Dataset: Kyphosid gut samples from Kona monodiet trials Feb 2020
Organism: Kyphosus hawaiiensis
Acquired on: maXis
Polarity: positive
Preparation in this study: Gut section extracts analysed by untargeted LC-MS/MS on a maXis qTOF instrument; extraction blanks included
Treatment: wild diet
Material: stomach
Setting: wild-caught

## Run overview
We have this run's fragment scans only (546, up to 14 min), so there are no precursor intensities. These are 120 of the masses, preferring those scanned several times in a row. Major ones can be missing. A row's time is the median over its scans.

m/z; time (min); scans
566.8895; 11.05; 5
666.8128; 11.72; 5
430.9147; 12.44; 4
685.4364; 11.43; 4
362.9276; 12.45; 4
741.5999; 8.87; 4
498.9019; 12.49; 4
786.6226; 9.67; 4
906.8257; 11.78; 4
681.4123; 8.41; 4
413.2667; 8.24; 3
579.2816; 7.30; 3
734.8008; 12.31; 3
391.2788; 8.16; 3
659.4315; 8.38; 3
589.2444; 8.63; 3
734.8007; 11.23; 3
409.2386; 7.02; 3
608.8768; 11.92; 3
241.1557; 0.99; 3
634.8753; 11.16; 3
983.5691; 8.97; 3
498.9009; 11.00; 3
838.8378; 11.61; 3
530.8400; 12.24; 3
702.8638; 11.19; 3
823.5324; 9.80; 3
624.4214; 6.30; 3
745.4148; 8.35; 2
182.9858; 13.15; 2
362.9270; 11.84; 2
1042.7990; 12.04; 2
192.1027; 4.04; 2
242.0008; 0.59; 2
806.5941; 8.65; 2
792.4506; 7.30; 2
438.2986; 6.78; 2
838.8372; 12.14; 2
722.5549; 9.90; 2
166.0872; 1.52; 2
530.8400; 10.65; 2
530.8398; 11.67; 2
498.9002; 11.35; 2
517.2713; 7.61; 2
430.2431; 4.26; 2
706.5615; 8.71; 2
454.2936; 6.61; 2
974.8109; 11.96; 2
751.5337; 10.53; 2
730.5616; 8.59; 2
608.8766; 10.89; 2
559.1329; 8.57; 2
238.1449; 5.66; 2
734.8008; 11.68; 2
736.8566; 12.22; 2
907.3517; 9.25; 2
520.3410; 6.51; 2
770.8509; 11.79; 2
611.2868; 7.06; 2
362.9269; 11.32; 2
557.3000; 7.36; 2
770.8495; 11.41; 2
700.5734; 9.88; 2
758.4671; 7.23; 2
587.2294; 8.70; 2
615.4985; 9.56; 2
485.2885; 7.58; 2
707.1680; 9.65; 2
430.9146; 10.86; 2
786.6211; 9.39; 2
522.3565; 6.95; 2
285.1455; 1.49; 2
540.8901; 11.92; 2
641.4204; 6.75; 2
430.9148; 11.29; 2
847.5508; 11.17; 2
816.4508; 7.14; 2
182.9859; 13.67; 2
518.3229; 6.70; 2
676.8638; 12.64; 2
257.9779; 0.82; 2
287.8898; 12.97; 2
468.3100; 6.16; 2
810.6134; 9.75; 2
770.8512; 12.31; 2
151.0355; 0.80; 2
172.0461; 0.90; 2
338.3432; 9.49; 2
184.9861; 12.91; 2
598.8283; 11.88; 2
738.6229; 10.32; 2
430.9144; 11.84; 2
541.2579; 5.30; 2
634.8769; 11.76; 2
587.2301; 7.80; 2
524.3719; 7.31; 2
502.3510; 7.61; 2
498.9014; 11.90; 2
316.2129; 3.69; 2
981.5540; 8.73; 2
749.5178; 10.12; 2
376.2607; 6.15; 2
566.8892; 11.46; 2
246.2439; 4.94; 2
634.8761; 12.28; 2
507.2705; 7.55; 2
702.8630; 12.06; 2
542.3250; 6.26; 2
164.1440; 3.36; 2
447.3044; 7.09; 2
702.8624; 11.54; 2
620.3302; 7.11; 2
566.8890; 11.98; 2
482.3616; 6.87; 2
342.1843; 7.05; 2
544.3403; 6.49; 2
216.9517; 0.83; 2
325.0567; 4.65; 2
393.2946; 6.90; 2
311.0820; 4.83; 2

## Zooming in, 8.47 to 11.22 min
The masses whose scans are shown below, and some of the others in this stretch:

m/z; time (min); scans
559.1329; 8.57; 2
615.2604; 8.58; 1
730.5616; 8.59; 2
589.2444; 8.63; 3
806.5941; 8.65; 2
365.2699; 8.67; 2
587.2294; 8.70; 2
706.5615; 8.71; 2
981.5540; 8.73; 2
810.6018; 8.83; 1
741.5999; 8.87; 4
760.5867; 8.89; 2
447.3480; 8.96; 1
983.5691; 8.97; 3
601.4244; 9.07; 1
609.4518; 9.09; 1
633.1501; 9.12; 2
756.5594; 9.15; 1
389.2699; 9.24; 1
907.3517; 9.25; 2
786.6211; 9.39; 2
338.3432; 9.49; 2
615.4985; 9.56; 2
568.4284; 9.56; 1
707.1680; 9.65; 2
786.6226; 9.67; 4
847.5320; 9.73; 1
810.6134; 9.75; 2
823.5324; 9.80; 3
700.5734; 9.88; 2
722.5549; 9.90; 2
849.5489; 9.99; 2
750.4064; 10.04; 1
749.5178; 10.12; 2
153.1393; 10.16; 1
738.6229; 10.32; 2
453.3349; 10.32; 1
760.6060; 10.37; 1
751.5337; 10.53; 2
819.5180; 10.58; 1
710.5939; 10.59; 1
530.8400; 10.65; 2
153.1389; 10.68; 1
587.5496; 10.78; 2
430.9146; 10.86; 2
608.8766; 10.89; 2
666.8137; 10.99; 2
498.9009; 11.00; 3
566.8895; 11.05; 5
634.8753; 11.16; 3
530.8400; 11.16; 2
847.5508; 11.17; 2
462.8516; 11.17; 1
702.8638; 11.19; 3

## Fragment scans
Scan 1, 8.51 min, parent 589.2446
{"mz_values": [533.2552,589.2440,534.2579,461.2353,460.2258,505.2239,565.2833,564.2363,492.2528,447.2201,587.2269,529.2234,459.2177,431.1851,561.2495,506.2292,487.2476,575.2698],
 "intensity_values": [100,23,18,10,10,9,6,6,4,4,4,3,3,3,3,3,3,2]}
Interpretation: Ion C35H33N4O5+, likely [M+H]+ of C35H32N4O5; structure open. A better scan would help confirm this. (p = 0.70).
Ranked candidates for C35H32N4O5 [M+H]+:
C=Cc1c(C)c2cc3nc(c4c5[nH]c(cc6nc(cc1[nH]2)C(C)=C6CC)c(C)c5C(=O)C4C(=O)OC)C(C=CC(=O)O)=C3C 24%
none of these 76%
Peak assignments:
589.2440 precursor
533.2552 C33H33N4O3+ loss of C2O2
505.2239 C31H29N4O3+ loss of C4H4O2
461.2353 C30H29N4O+
447.2201 C29H27N4O+

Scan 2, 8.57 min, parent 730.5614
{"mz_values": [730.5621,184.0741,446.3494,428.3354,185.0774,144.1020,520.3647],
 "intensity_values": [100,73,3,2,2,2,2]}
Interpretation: Formula candidates: C42H77NNaO7+ 0.13. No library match.

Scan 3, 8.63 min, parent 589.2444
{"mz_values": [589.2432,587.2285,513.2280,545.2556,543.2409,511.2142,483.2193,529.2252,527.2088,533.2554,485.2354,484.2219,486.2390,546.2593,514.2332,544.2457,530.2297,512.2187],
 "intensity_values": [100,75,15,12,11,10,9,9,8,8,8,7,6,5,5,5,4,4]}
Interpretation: Tentative composition C35H33N4O5+. (p = 0.58).
Ranked candidates for C35H32N4O5 [M+H]+:
C=Cc1c(C)c2cc3nc(c4c5[nH]c(cc6nc(cc1[nH]2)C(C)=C6CC)c(C)c5C(=O)C4C(=O)OC)C(C=CC(=O)O)=C3C 47%
none of these 53%
Peak assignments:
589.2432 precursor
545.2556 C34H33N4O3+ loss of CO2
543.2409 C34H31N4O3+ loss of CH2O2
533.2554 C33H33N4O3+ loss of C2O2
529.2252 C33H29N4O3+ loss of C2H4O2
527.2088 C33H27N4O3+ loss of C2H6O2
513.2280 C33H29N4O2+ loss of C2H4O3
511.2142 C33H27N4O2+ loss of C2H6O3
485.2354 C32H29N4O+
484.2219 C29H30N3O4+

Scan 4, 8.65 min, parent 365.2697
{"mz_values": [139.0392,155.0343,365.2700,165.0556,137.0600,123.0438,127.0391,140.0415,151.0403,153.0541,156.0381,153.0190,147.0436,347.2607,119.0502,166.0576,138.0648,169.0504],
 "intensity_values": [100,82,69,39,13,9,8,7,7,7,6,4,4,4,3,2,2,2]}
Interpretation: [M+H]+ of C22H36O4; a weak lead is 1-(2,4,6-trihydroxyphenyl)hexadecan-1-one, CCCCCCCCCCCCCCCC(=O)c1c(O)cc(O)cc1O or something close to it. (p = 0.53). Likely class: Organooxygen compounds.
Ranked candidates for C22H36O4 [M+H]+:
1-(2,4,6-trihydroxyphenyl)hexadecan-1-one, CCCCCCCCCCCCCCCC(=O)c1c(O)cc(O)cc1O 33%
1-(2,3,4-trihydroxyphenyl)hexadecan-1-one, CCCCCCCCCCCCCCCC(=O)c1ccc(O)c(O)c1O 19%
none of these 48%
Peak assignments:
365.2700 precursor
155.0343 C7H7O4+
153.0541 C8H9O3+
153.0190 C7H5O4+
139.0392 C7H7O3+
137.0600 C8H9O2+
127.0391 C6H7O3+
123.0438 C7H7O2+

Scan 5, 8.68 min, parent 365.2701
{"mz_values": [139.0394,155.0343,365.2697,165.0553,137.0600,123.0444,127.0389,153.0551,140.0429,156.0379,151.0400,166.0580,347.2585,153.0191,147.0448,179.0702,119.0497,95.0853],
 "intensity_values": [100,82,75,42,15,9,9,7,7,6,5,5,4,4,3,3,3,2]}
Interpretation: The ion is C22H37O4+. (p = 1.00). Likely class: Organooxygen compounds.
Peak assignments:
365.2697 precursor
347.2585 C22H35O3+ loss of H2O
165.0553 C9H9O3+
155.0343 C7H7O4+
153.0551 C8H9O3+
139.0394 C7H7O3+
137.0600 C8H9O2+
127.0389 C6H7O3+
123.0444 C7H7O2+

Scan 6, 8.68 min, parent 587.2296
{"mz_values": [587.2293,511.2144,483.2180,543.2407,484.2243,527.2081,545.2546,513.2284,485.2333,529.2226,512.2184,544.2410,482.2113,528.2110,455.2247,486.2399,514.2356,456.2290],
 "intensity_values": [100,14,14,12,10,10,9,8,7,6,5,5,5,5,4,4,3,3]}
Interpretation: Neutral losses: C2H4O2 to 527.2081, C2H2O3 to 513.2284. Formula candidates: C34H35O9+ 0.19. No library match.

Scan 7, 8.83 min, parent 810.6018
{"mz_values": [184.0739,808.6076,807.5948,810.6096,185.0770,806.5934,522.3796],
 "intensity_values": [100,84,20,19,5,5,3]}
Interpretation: PC 38:4, C46H84NO8P, [M+H]+; phosphatidylcholine by its class-specific fragments.
Peak assignments:
184.0739 C5H15NO4P+

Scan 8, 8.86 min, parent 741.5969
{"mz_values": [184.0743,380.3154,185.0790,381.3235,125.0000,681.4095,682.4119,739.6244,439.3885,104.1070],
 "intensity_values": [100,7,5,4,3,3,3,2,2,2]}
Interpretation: Tentative composition C42H82N2O6P+. This ion alone may not settle the call. (p = 0.54).
Peak assignments:
381.3235 C19H46N2O3P+
380.3154 C23H42NO3+
184.0743 C5H15NO4P+

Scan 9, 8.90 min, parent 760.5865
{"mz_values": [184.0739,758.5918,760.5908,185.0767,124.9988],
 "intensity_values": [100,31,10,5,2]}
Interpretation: phosphatidylcholine; PC 34:1; C42H82NO8P; [M+H]+.
Peak assignments:
760.5908 precursor
184.0739 C5H15NO4P+

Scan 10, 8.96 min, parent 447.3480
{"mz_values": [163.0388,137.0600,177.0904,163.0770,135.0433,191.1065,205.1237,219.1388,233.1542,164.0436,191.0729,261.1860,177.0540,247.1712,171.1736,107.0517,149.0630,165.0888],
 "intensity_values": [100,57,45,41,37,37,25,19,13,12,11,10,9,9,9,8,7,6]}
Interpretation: Formula candidates: C28H47O4+ 0.74. Assuming C28H47O4+: fragment formulas: 261.1860 C17H25O2+, 233.1542 C15H21O2+, 219.1388 C14H19O2+, 191.1065 C12H15O2+, 177.0904 C11H13O2+, 177.0540 C10H9O3+, 171.1736 C11H23O+, 163.0388 C9H7O3+, 137.0600 C8H9O2+, 135.0433 C8H7O2+. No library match.

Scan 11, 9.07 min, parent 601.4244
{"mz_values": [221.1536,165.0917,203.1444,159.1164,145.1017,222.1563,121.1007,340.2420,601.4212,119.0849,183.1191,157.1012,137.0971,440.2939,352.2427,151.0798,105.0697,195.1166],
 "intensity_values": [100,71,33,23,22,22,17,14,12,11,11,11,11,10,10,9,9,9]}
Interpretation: The ion is C40H57O4+. (p = 1.00). Likely class: Prenol lipids.
Peak assignments:
601.4212 precursor
221.1536 C14H21O2+
195.1166 C15H15+
165.0917 C10H13O2+
159.1164 C12H15+
157.1012 C12H13+
145.1017 C11H13+
121.1007 C9H13+
119.0849 C9H11+
105.0697 C8H9+

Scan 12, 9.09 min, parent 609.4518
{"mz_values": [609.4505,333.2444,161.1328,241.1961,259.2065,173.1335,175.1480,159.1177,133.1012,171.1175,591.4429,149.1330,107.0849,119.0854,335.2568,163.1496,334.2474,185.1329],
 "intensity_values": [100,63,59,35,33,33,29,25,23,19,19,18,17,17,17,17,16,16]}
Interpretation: The ion is C39H61O5+. (p = 0.95).
Peak assignments:
609.4505 precursor
591.4429 C39H59O4+ loss of H2O
335.2568 C21H35O3+
259.2065 C18H27O+
241.1961 C18H25+
185.1329 C14H17+
175.1480 C13H19+
171.1175 C13H15+
161.1328 C12H17+
159.1177 C12H15+
149.1330 C11H17+
133.1012 C10H13+
119.0854 C9H11+
107.0849 C8H11+

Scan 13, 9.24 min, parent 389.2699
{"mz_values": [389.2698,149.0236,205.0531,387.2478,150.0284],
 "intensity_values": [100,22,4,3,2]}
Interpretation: Tentative composition C24H37O4+. (p = 0.85).
Ranked candidates for C24H36O4 [M+H]+:
2-[(E)-hexadec-1-enoxy]carbonylbenzoic acid, CCCCCCCCCCCCCCC=COC(=O)c1ccccc1C(=O)O 29%
2-[(E)-hexadec-4-enoxy]carbonylbenzoic acid, CCCCCCCCCCCC=CCCCOC(=O)c1ccccc1C(=O)O 11%
2-[(E)-hexadec-8-enoxy]carbonylbenzoic acid, CCCCCCCC=CCCCCCCCOC(=O)c1ccccc1C(=O)O 7%
2-[(E)-hexadec-9-enoxy]carbonylbenzoic acid, CCCCCCC=CCCCCCCCCOC(=O)c1ccccc1C(=O)O 6%
2-[(E)-hexadec-3-enoxy]carbonylbenzoic acid, CCCCCCCCCCCCC=CCCOC(=O)c1ccccc1C(=O)O 6%
none of these 41%
Peak assignments:
389.2698 precursor
149.0236 C8H5O3+

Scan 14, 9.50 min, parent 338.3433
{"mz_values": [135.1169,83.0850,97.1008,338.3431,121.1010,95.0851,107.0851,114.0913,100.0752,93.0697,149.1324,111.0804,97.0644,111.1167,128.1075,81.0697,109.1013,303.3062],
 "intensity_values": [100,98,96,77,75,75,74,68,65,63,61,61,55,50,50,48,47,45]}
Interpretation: Ion C22H44NO+, likely [M+H]+ of C22H43NO; structure open. (p = 0.97). Likely class: Fatty Acyls.
Peak assignments:
338.3431 precursor
303.3062 C22H39+ loss of H2O + NH3
149.1324 C11H17+
135.1169 C10H15+
128.1075 C7H14NO+
121.1010 C9H13+
114.0913 C6H12NO+
111.1167 C8H15+
111.0804 C7H11O+
109.1013 C8H13+
107.0851 C8H11+
100.0752 C5H10NO+
97.1008 C7H13+
97.0644 C6H9O+
95.0851 C7H11+
93.0697 C7H9+
83.0850 C6H11+
81.0697 C6H9+

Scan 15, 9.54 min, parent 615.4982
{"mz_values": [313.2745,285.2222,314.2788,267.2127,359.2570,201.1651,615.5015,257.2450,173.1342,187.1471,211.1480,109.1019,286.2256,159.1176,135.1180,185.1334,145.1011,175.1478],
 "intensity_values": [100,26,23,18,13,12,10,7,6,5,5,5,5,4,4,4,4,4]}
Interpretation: Ion C39H67O5+, likely [M+H]+ of C39H66O5; structure open. (p = 0.98). Likely class: Glycerolipids.
Peak assignments:
615.5015 precursor
359.2570 C23H35O3+
313.2745 C19H37O3+
285.2222 C20H29O+
211.1480 C16H19+
187.1471 C14H19+
159.1176 C12H15+
109.1019 C8H13+

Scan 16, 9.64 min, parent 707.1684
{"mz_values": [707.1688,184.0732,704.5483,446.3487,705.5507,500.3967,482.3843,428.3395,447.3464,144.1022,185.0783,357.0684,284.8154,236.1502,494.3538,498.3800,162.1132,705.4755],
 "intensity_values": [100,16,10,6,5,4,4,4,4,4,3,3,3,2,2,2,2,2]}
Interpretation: Likely siloxane background ion. A better scan would help confirm this. (p = 0.83)

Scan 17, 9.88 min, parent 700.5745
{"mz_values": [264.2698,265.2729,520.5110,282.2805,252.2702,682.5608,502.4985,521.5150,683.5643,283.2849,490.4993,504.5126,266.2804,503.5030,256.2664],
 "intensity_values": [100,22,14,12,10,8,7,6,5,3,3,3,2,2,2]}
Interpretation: Level 3: HexCer 18:1;O2/16:0 | C40H77NO8 | [M+H]+.
Peak assignments:
682.5608 C40H76NO7+ loss of H2O
520.5110 C34H66NO2+
502.4985 C34H64NO+
282.2805 C18H36NO+
264.2698 C18H34N+

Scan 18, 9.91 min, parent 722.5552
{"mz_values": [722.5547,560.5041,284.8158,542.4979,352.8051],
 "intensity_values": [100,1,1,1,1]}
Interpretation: Comes out with scan 17, and together they fit one molecule, C40H77NO8, as [M+H]+ there and [M+Na]+ here. A weak lead: HexCer 34:1;O2, C40H77NO8, [M+Na]+.

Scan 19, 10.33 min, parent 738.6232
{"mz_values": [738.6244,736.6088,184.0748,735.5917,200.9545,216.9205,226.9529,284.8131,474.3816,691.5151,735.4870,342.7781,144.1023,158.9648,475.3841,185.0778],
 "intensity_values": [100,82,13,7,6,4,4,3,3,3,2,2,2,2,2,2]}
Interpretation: Formula candidates: C44H84NO7+ 0.11. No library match.

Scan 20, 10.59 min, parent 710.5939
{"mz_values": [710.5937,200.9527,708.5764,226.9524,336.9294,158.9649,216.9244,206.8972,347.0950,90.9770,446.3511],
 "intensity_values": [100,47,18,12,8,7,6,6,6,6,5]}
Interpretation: Tentative composition C42H80NO7+.

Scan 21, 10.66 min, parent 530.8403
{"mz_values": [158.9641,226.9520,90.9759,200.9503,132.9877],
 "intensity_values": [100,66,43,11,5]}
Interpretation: Reads as salt cluster ion (C5H9O12Cl2Na7K+). (p = 0.85)

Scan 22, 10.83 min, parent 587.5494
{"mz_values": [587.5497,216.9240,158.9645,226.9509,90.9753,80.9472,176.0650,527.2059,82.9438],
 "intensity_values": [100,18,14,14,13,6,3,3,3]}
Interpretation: Likely inorganic or metal-containing ion. (p = 0.80)

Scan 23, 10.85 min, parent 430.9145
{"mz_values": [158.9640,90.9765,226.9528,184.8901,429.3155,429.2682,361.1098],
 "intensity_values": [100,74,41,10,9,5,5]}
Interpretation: Likely salt cluster ion. (p = 0.84)

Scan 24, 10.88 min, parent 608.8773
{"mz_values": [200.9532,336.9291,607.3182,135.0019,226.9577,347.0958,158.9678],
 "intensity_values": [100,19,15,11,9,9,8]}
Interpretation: Likely inorganic or metal-containing ion. (p = 0.80)

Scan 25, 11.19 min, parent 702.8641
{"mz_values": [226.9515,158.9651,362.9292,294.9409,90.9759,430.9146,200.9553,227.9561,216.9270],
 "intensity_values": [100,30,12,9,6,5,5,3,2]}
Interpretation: Likely salt cluster ion. A better scan would help confirm this. (p = 0.56)

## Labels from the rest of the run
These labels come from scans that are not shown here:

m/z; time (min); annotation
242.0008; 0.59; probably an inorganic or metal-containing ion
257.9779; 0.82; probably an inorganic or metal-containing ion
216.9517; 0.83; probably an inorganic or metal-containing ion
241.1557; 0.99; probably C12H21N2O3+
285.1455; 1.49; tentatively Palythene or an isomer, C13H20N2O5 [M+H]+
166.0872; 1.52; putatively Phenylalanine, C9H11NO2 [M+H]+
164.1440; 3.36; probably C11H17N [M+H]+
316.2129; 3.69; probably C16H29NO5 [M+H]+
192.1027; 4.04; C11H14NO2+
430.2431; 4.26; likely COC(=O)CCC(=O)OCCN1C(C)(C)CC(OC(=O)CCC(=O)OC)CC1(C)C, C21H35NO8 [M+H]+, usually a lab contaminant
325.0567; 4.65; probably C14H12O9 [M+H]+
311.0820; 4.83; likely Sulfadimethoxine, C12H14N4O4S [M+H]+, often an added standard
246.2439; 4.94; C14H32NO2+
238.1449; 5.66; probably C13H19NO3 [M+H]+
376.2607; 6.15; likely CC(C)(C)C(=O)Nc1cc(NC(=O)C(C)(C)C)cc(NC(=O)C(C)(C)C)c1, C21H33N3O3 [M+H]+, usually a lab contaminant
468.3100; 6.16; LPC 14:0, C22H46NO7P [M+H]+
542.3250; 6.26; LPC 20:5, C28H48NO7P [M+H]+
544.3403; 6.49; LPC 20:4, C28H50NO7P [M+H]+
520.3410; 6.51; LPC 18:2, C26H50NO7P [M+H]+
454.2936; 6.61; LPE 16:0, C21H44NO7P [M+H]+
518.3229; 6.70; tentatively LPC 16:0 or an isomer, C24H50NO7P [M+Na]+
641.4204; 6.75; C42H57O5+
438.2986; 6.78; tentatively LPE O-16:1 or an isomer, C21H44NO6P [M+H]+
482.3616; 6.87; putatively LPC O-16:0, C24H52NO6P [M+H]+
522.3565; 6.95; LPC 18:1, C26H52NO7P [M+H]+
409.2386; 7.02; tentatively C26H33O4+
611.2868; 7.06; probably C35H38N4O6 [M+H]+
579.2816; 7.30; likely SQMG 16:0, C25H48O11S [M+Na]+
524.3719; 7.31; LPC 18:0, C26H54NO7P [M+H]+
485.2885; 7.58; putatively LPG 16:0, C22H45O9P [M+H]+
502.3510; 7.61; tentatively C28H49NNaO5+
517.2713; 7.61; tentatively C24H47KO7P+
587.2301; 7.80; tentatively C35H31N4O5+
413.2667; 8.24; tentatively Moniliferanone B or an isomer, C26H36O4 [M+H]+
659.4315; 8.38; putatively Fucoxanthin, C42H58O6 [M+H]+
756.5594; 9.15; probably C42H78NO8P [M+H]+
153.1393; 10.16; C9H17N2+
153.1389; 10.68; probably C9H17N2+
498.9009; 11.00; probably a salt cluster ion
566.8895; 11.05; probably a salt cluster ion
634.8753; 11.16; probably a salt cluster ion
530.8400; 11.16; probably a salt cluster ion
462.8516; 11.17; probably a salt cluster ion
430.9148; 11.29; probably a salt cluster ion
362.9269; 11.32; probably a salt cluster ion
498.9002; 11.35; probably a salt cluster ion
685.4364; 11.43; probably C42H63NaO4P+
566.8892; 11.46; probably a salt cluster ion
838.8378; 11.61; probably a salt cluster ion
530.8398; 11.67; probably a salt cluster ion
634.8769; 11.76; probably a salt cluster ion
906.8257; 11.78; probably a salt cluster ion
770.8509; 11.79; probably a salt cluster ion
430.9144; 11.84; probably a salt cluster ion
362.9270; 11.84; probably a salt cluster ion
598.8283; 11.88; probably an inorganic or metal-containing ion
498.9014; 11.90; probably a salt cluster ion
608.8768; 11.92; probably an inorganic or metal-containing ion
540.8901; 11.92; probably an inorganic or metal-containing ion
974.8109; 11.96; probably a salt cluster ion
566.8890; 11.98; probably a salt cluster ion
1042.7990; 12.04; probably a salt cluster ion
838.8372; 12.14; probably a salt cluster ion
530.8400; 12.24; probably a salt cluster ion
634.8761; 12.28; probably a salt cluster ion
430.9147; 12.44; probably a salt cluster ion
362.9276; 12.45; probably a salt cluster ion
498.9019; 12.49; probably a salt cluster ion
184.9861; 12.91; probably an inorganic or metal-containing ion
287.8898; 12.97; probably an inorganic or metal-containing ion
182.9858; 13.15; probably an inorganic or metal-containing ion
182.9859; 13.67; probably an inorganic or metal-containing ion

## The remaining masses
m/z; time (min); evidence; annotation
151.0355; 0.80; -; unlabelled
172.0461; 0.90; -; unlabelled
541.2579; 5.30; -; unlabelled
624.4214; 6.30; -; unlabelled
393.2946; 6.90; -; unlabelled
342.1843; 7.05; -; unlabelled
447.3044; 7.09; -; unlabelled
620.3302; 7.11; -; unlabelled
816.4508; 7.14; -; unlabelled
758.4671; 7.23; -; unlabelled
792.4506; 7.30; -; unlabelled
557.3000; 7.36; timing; probably [M+H]+ of the molecule that gives 579.2816 (likely SQMG 16:0)
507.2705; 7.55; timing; probably [M+Na]+ of the molecule that gives 485.2885 (putatively LPG 16:0)
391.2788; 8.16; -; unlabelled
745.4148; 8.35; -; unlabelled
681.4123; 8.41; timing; probably [M+Na]+ of the molecule that gives 659.4315 (putatively Fucoxanthin)
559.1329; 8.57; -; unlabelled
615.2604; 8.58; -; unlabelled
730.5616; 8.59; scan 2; unlabelled
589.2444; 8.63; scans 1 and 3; probably C35H32N4O5 [M+H]+
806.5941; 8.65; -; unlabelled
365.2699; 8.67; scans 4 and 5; tentatively 1-(2,4,6-trihydroxyphenyl)hexadecan-1-one or an isomer, C22H36O4 [M+H]+
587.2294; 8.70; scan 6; unlabelled
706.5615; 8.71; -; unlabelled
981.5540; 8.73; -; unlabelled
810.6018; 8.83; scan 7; PC 38:4, C46H84NO8P [M+H]+
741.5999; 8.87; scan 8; tentatively C42H82N2O6P+
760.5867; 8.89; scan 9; PC 34:1, C42H82NO8P [M+H]+
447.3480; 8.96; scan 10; unlabelled
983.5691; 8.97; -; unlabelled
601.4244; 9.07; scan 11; C40H57O4+
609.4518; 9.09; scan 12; C39H61O5+
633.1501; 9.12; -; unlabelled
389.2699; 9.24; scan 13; tentatively C24H37O4+
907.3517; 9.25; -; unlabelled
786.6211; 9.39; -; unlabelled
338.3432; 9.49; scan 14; probably C22H43NO [M+H]+
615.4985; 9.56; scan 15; probably C39H66O5 [M+H]+
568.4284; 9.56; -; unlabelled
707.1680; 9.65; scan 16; probably a siloxane background ion
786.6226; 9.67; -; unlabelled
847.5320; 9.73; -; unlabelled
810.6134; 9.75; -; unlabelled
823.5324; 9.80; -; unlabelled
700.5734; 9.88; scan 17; HexCer 18:1;O2/16:0, C40H77NO8 [M+H]+
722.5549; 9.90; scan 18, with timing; probably [M+Na]+ of the molecule that gives 700.5734 (HexCer 18:1;O2/16:0)
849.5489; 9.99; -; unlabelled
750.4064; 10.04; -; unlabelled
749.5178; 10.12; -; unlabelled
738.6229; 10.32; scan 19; unlabelled
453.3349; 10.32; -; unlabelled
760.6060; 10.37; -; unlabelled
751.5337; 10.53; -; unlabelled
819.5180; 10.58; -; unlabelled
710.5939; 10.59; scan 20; tentatively C42H80NO7+
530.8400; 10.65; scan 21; probably a salt cluster ion
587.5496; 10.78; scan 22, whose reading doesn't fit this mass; unlabelled
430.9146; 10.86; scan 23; probably a salt cluster ion
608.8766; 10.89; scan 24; probably an inorganic or metal-containing ion
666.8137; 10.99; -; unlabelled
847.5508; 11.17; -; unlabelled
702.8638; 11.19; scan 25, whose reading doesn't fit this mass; unlabelled
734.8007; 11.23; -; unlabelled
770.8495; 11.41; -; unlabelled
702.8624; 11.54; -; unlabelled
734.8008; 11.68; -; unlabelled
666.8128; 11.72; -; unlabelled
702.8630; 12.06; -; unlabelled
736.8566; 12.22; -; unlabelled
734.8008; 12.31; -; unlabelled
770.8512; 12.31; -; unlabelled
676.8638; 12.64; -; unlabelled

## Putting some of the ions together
- At 7.30 min, 2 masses probably come from one molecule, likely SQMG 16:0 (C25H48O11S): 579.2816 [M+Na]+ and 557.3000 [M+H]+.
- At 7.58 min, 2 masses probably come from one molecule, putatively LPG 16:0 (C22H45O9P): 485.2885 [M+H]+ and 507.2705 [M+Na]+.
- At 8.38 min, 2 masses probably come from one molecule, putatively Fucoxanthin (C42H58O6): 659.4315 [M+H]+ and 681.4123 [M+Na]+.
- At 9.88 min, 2 masses probably come from one molecule, HexCer 18:1;O2/16:0 (C40H77NO8): 700.5734 [M+H]+ and 722.5549 [M+Na]+.